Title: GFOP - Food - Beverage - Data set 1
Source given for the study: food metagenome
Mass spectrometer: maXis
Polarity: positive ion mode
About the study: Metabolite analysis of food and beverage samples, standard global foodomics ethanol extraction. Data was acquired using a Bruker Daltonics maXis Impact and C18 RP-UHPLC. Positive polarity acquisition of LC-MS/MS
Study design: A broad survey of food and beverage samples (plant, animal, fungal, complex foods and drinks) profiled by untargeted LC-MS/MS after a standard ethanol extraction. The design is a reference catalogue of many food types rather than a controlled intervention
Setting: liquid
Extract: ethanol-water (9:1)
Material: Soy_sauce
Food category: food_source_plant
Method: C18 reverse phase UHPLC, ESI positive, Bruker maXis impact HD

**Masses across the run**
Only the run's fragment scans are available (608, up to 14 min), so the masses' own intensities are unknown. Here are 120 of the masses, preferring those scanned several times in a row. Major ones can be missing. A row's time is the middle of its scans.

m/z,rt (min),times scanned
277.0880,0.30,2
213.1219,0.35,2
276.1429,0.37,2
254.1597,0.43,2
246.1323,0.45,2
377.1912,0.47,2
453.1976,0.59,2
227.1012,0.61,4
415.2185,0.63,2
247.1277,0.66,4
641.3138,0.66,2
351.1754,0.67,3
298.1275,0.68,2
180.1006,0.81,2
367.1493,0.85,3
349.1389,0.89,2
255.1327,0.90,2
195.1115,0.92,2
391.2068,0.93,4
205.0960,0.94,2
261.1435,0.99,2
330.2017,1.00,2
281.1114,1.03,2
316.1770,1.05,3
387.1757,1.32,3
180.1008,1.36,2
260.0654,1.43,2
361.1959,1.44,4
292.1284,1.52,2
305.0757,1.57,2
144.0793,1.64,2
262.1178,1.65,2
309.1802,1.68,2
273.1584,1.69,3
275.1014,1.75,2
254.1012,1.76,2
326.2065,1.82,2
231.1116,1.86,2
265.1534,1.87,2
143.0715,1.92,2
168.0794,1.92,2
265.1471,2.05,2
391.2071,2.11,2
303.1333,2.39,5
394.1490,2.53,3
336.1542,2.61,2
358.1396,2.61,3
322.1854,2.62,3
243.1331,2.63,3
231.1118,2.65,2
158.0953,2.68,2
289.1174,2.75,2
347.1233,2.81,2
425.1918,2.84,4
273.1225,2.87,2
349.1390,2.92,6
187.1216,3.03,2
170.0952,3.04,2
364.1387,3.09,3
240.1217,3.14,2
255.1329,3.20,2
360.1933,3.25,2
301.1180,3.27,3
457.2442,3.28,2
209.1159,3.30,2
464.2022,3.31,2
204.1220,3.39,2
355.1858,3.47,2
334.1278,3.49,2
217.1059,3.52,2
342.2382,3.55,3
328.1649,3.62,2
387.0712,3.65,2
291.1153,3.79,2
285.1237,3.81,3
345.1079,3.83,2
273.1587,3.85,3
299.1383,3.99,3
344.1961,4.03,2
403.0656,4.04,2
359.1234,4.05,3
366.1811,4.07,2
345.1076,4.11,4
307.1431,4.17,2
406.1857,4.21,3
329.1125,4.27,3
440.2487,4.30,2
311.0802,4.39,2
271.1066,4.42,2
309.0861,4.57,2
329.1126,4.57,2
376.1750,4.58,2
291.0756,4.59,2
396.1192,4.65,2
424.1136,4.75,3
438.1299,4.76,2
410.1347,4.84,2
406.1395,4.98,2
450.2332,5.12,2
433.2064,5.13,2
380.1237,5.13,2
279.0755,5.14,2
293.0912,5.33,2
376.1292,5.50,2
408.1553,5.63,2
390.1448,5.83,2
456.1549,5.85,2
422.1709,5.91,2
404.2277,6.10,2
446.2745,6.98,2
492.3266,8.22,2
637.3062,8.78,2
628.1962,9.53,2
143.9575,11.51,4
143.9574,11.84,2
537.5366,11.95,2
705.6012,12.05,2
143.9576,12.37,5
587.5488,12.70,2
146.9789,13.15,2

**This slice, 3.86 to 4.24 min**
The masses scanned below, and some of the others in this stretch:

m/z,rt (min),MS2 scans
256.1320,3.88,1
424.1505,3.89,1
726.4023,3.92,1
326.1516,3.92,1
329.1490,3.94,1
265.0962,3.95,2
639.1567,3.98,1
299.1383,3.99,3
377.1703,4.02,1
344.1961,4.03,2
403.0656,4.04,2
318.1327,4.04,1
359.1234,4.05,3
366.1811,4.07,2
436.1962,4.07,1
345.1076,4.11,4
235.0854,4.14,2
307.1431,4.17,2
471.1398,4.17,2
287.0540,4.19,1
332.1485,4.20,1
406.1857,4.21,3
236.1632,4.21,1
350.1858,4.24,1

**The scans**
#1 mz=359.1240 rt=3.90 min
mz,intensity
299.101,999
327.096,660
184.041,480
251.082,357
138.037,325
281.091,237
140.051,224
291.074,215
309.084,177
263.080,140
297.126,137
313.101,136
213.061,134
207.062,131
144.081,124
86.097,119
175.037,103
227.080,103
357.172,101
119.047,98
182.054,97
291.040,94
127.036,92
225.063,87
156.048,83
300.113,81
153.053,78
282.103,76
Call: Ion formula probably C18H19N2O6+. This scan alone may not settle the call. Estimated probability 0.72.
Peak formulas, by exact mass: 86.097 C5H12N+ | 144.081 C10H10N+ | 153.053 C8H9O3+ | 175.037 C10H7O3+ | 207.062 C11H11O4+ | 213.061 C9H11NO5+• | 225.063 C13H9N2O2+ | 227.080 C13H11N2O2+ | 263.080 C16H11N2O2+ | 281.091 C16H13N2O3+ (C2H6O3 lost) | 291.074 C17H11N2O3+ | 299.101 C16H15N2O4+ (C2H4O2 lost) | 309.084 C17H13N2O4+ | 327.096 C17H15N2O5+ (CH4O lost)

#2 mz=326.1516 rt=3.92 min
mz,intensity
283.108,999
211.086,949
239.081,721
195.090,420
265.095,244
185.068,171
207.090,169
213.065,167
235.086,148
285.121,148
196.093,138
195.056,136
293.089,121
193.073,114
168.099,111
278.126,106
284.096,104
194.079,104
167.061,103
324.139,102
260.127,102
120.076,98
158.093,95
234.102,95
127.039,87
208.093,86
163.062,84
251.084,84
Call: Unknown.

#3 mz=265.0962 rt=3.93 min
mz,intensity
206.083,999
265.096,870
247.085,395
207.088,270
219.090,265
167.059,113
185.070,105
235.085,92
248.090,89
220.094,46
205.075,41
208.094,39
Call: Composition C16H13N2O2+; not identified further. Estimated probability 1.00.
Peak formulas, by exact mass: 167.059 C11H7N2+ (C5H6O2 lost) | 185.070 C11H9N2O+ (C5H4O lost) | 205.075 C14H9N2+ (C2H4O2 lost) | 206.083 C14H10N2+• | 219.090 C15H11N2+ (CH2O2 lost) | 235.085 C15H11N2O+ (CH2O lost) | 247.085 C16H11N2O+ (H2O lost) | 265.096 C16H13N2O2+ precursor

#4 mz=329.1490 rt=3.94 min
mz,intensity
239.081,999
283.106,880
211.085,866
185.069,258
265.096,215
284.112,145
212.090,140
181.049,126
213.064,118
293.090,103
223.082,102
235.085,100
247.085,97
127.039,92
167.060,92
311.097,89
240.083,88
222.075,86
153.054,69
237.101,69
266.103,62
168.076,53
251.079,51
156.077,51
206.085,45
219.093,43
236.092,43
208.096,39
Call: Ion C18H21N2O4+, likely [M+H]+ of C18H20N2O4; structure open. Estimated probability 0.97.
Peak formulas, by exact mass: 153.054 C8H9O3+ | 167.060 C11H7N2+ | 181.049 C9H9O4+ | 185.069 C11H9N2O+ | 211.085 C13H11N2O+ | 213.064 C12H9N2O2+ | 222.075 C11H12NO4+ | 223.082 C11H13NO4+• | 235.085 C15H11N2O+ | 237.101 C15H13N2O+ (C3H8O3 lost) | 239.081 C14H11N2O2+ (C4H10O2 lost) | 247.085 C16H11N2O+ | 251.079 C15H11N2O2+ | 265.096 C16H13N2O2+ | 283.106 C16H15N2O3+ (C2H6O lost)
Possible structures for C18H20N2O4 [M+H]+ (probability): 0.12 CCOC(CC(=O)c1nccc2c1[nH]c1ccccc12)C(O)CO (in silico) | 0.88 not listed

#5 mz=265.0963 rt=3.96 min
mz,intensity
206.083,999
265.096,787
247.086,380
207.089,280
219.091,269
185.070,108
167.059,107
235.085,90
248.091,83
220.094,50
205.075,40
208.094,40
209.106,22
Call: Composition C16H13N2O2+; not identified further. Estimated probability 1.00.
Peak formulas, by exact mass: 167.059 C11H7N2+ (C5H6O2 lost) | 185.070 C11H9N2O+ (C5H4O lost) | 205.075 C14H9N2+ (C2H4O2 lost) | 206.083 C14H10N2+• | 219.091 C15H11N2+ (CH2O2 lost) | 235.085 C15H11N2O+ (CH2O lost) | 247.086 C16H11N2O+ (H2O lost) | 265.096 C16H13N2O2+ precursor

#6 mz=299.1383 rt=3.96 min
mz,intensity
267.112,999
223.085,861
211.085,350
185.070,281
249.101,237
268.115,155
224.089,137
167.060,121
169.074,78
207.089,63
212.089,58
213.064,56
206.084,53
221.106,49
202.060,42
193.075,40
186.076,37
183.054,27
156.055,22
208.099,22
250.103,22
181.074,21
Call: Ion C17H19N2O3+, likely [M+H]+ of C17H18N2O3; structure open. Estimated probability 0.95.
Peak formulas, by exact mass: 167.060 C11H7N2+ | 169.074 C11H9N2+ | 185.070 C11H9N2O+ | 207.089 C14H11N2+ (C3H8O3 lost) | 211.085 C13H11N2O+ (C4H8O2 lost) | 213.064 C12H9N2O2+ (C5H10O lost) | 221.106 C15H13N2+ (C2H6O3 lost) | 223.085 C14H11N2O+ (C3H8O2 lost) | 249.101 C16H13N2O+ | 267.112 C16H15N2O2+ (CH4O lost)

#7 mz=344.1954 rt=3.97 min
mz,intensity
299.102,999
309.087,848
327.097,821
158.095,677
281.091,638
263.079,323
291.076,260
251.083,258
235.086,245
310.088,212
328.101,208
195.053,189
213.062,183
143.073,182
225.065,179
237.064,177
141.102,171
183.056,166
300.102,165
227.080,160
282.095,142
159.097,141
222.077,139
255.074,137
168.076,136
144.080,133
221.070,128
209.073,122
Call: Composition C19H26N3O3+; not identified further. This scan alone may not settle the call. Much of the strong signal is not assigned to this ion.

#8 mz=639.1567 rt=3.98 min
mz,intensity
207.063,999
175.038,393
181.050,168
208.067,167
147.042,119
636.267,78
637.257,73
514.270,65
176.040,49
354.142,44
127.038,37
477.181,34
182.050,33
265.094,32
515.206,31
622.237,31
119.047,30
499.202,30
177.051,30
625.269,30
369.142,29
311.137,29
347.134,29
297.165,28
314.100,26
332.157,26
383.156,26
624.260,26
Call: Ion C28H31O17+, likely [M+H]+ of C28H30O17; structure open. This scan alone may not settle the call. Estimated probability 0.71.
Peak formulas, by exact mass: 147.042 C9H7O2+ | 175.038 C10H7O3+ | 207.063 C11H11O4+
Possible structures for C28H30O17 [M+H]+ (probability): 0.09 COc1c(O)cc2oc(-c3ccc(O)c(O)c3)c(OC3OC(COC(=O)CC(C)(O)CC(=O)O)C(O)C(O)C3O)c(=O)c2c1O (in silico) | 0.07 COc1c(O)cc(O)c2c(=O)c(OC3OC(COC(=O)CC(C)(O)CC(=O)O)C(O)C(O)C3O)c(-c3ccc(O)c(O)c3)oc12 | 0.84 not listed

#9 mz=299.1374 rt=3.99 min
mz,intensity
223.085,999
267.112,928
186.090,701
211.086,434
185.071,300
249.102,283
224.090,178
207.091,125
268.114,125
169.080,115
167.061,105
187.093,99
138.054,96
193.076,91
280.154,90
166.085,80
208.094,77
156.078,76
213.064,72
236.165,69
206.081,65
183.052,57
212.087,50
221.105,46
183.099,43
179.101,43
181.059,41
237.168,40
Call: Ion C17H19N2O3+, likely [M+H]+ of C17H18N2O3; structure open. This scan alone may not settle the call. Estimated probability 0.92.
Peak formulas, by exact mass: 138.054 C7H8NO2+ | 166.085 C9H12NO2+ | 181.059 C8H9N2O3+ | 183.099 C10H15O3+ | 185.071 C11H9N2O+ | 186.090 C12H12NO+ | 206.081 C11H12NO3+ (C6H7N lost) | 207.091 C14H11N2+ (C3H8O3 lost) | 208.094 C11H14NO3+ (C6H5N lost) | 211.086 C13H11N2O+ (C4H8O2 lost) | 213.064 C12H9N2O2+ (C5H10O lost) | 221.105 C15H13N2+ (C2H6O3 lost) | 223.085 C14H11N2O+ (C3H8O2 lost) | 267.112 C16H15N2O2+ (CH4O lost)

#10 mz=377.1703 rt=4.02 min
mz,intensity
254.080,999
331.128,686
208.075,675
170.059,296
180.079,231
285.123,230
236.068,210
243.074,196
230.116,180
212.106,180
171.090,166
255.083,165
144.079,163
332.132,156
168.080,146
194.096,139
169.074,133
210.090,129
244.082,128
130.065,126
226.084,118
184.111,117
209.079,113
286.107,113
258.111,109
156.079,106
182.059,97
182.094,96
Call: Neutral losses: C2H6O to 331.128, C3H9NO2 to 286.107. Low-mass fragments fit 156.079 C11H10N+, 144.079 C10H10N+, 130.065 C9H8N+.

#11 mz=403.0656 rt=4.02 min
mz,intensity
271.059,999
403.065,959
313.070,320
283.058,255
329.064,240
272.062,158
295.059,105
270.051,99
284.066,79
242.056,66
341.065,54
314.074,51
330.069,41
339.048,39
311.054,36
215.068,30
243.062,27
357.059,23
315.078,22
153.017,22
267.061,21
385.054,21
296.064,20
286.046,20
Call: Ion C19H15O10+, likely [M+H]+ of C19H14O10; structure open. Estimated probability 0.96.
Peak formulas, by exact mass: 271.059 C15H11O5+ | 283.058 C16H11O5+ | 295.059 C17H11O5+ | 313.070 C17H13O6+ (C2H2O4 lost) | 329.064 C17H13O7+ (C2H2O3 lost) | 341.065 C18H13O7+ (CH2O3 lost) | 403.065 C19H15O10+ precursor
Possible structures for C19H14O10 [M+H]+ (probability): 0.51 Shoyuflavone B, O=C(O)C(O)C(Oc1cc(O)c2c(=O)c(-c3ccc(O)cc3)coc2c1)C(=O)O | 0.05 O=C(O)C(O)C(Oc1cc(O)c2c(=O)cc(-c3ccc(O)cc3)oc2c1)C(=O)O | 0.44 not listed

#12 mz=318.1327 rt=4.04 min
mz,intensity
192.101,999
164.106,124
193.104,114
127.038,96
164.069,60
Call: Ion C17H20NO5+, likely [M+H]+ of C17H19NO5; structure open. Estimated probability 0.98.
Peak formulas, by exact mass: 127.038 C6H7O3+ | 164.069 C9H10NO2+ | 164.106 C10H14NO+ | 192.101 C11H14NO2+

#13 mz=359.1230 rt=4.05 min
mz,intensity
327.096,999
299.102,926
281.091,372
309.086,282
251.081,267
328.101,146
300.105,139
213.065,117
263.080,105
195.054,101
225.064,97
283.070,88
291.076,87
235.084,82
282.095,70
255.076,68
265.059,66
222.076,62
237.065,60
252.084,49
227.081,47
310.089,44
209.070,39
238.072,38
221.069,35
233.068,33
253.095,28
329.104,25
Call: Ion C18H19N2O6+, likely [M+H]+ of C18H18N2O6; structure open. Estimated probability 0.97.
Peak formulas, by exact mass: 195.054 C12H7N2O+ | 213.065 C12H9N2O2+ | 225.064 C13H9N2O2+ | 227.081 C13H11N2O2+ | 235.084 C15H11N2O+ | 237.065 C14H9N2O2+ | 251.081 C15H11N2O2+ | 255.076 C14H11N2O3+ | 263.080 C16H11N2O2+ | 265.059 C15H9N2O3+ | 281.091 C16H13N2O3+ (C2H6O3 lost) | 283.070 C15H11N2O4+ (C3H8O2 lost) | 291.076 C17H11N2O3+ | 299.102 C16H15N2O4+ (C2H4O2 lost) | 309.086 C17H13N2O4+ | 327.096 C17H15N2O5+ (CH4O lost)

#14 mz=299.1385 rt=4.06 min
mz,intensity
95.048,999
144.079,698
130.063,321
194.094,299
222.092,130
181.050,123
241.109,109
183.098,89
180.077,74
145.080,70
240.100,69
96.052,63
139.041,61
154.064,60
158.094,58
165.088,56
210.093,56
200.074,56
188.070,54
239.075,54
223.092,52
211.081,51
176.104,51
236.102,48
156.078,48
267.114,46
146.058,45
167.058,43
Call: Tentatively Cc1ccc(CNC(Cc2c[nH]c3ccccc23)C(=O)O)o1 (C17H18N2O3, [M+H]+). Estimated probability 0.67.
Peak formulas, by exact mass: 95.048 C6H7O+ | 130.063 C9H8N+ | 144.079 C10H10N+ | 146.058 C9H8NO+ | 154.064 C11H8N+ | 167.058 C11H7N2+ | 181.050 C12H7NO+• | 188.070 C11H10NO2+ | 194.094 C14H12N+ | 240.100 C15H14NO2+ (C2H5NO lost) | 241.109 C15H15NO2+•
Possible structures for C17H18N2O3 [M+H]+ (probability): 0.67 Cc1ccc(CNC(Cc2c[nH]c3ccccc23)C(=O)O)o1 | 0.08 CC=CC=CC(=O)NC(Cc1c[nH]c2ccccc12)C(=O)O | 0.25 not listed

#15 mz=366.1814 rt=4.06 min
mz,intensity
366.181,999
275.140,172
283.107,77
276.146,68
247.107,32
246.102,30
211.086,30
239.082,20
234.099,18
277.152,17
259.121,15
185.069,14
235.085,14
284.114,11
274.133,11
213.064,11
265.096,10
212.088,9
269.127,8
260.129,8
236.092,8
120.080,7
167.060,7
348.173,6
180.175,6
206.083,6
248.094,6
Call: Candidate ion formulas, none certain: C21H24N3O3+, score 0.20.

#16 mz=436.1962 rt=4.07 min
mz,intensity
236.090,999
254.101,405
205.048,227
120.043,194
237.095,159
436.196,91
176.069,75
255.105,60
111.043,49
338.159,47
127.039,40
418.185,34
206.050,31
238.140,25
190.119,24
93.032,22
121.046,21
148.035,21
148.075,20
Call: Candidate ion formulas, none certain: C22H30NO8+, score 0.75. If right, neutral C22H29NO8, [M+H]+. Assuming C22H30NO8+: assigned ions: 338.159 C17H24NO6+, 254.101 C12H16NO5+, 236.090 C12H14NO4+, 205.048 C11H9O4+, 176.069 C10H10NO2+, 127.039 C6H7O3+, 120.043 C7H6NO+, 111.043 C6H7O2+.

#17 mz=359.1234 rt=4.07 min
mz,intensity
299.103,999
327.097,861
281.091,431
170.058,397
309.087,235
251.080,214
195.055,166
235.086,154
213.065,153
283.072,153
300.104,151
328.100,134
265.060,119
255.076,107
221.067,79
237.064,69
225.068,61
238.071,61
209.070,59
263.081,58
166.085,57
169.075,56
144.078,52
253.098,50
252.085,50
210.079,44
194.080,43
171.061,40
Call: Ion C18H19N2O6+, likely [M+H]+ of C18H18N2O6; structure open. Estimated probability 0.96.
Peak formulas, by exact mass: 166.085 C9H12NO2+ | 169.075 C11H9N2+ | 170.058 C11H8NO+ | 194.080 C10H12NO3+ | 195.055 C12H7N2O+ | 209.070 C13H9N2O+ | 213.065 C12H9N2O2+ | 235.086 C15H11N2O+ | 237.064 C14H9N2O2+ | 251.080 C15H11N2O2+ | 255.076 C14H11N2O3+ | 263.081 C16H11N2O2+ | 265.060 C15H9N2O3+ | 281.091 C16H13N2O3+ (C2H6O3 lost) | 327.097 C17H15N2O5+ (CH4O lost)

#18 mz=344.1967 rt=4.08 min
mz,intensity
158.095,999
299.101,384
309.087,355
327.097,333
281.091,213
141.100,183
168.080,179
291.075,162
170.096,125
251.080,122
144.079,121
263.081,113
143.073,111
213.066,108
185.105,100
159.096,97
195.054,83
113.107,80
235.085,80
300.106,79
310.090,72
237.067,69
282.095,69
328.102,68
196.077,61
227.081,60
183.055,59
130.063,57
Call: Ion C19H26N3O3+, likely [M+H]+ of C19H25N3O3; structure open. This scan alone may not settle the call. Estimated probability 0.87.
Peak formulas, by exact mass: 113.107 C6H13N2+ | 130.063 C9H8N+ | 141.100 C7H13N2O+ | 144.079 C10H10N+ | 158.095 C11H12N+ | 168.080 C12H10N+ | 170.096 C12H12N+ | 183.055 C11H7N2O+ | 185.105 C12H13N2+ | 213.066 C12H9N2O2+ | 227.081 C13H11N2O2+

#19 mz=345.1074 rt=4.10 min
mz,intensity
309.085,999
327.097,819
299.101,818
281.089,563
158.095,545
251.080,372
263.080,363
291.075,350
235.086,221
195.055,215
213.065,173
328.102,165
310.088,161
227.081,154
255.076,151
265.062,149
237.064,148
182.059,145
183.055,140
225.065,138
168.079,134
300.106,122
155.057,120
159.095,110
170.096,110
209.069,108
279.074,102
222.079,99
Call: Ion C17H17N2O6+, likely [M+H]+ of C17H16N2O6; structure open. Estimated probability 0.97.
Peak formulas, by exact mass: 155.057 C7H9NO3+• | 158.095 C11H12N+ | 168.079 C12H10N+ | 170.096 C12H12N+ | 182.059 C12H8NO+ | 183.055 C11H7N2O+ | 195.055 C12H7N2O+ | 209.069 C13H9N2O+ | 213.065 C12H9N2O2+ | 225.065 C13H9N2O2+ | 227.081 C13H11N2O2+ | 235.086 C15H11N2O+ | 237.064 C14H9N2O2+ | 251.080 C15H11N2O2+ (C2H6O4 lost) | 255.076 C14H11N2O3+ (C3H6O3 lost) | 263.080 C16H11N2O2+ | 279.074 C16H11N2O3+ | 281.089 C16H13N2O3+ (CH2O2 + H2O lost) | 291.075 C17H11N2O3+ (3 H2O lost) | 299.101 C16H15N2O4+ (CH2O2 lost) | 309.085 C17H13N2O4+ (2 H2O lost) | 327.097 C17H15N2O5+ (H2O lost)

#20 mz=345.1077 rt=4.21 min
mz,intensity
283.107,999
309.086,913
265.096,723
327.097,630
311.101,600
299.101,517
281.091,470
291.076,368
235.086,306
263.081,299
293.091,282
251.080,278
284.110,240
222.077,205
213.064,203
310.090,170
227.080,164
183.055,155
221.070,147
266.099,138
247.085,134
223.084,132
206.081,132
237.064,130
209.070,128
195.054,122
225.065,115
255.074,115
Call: Ion C17H17N2O6+, likely [M+H]+ of C17H16N2O6; structure open. Estimated probability 0.84.
Peak formulas, by exact mass: 183.055 C11H7N2O+ | 195.054 C12H7N2O+ | 206.081 C14H10N2+• | 209.070 C13H9N2O+ | 213.064 C12H9N2O2+ | 221.070 C14H9N2O+ | 222.077 C14H10N2O+• | 223.084 C14H11N2O+ | 225.065 C13H9N2O2+ | 227.080 C13H11N2O2+ | 235.086 C15H11N2O+ | 237.064 C14H9N2O2+ | 247.085 C16H11N2O+ | 251.080 C15H11N2O2+ (C2H6O4 lost) | 255.074 C14H11N2O3+ (C3H6O3 lost) | 263.081 C16H11N2O2+ | 265.096 C16H13N2O2+ (CH4O4 lost) | 281.091 C16H13N2O3+ (CH2O2 + H2O lost) | 283.107 C16H15N2O3+ (CH2O3 lost) | 291.076 C17H11N2O3+ (3 H2O lost) | 299.101 C16H15N2O4+ (CH2O2 lost) | 309.086 C17H13N2O4+ (2 H2O lost)

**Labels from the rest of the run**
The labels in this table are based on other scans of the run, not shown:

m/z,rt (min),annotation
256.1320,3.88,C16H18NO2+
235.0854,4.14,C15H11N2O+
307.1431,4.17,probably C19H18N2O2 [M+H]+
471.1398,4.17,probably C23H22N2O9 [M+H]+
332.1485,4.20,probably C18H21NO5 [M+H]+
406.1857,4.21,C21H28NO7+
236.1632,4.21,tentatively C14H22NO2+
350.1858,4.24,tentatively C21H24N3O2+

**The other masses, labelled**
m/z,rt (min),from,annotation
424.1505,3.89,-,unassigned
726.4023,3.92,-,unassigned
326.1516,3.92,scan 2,unassigned
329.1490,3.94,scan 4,probably C18H20N2O4 [M+H]+
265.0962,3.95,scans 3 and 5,C16H13N2O2+
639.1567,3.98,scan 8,probably C28H30O17 [M+H]+
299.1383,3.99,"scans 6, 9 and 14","tentatively Cc1ccc(CNC(Cc2c[nH]c3ccccc23)C(=O)O)o1, C17H18N2O3 [M+H]+"
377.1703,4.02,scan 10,unassigned
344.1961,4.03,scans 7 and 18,probably C19H25N3O3 [M+H]+
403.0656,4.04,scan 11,probably C19H14O10 [M+H]+
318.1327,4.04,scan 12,probably C17H19NO5 [M+H]+
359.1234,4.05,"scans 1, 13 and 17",probably C18H18N2O6 [M+H]+
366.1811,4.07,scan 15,unassigned
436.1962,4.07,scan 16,unassigned
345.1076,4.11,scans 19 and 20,probably C17H16N2O6 [M+H]+
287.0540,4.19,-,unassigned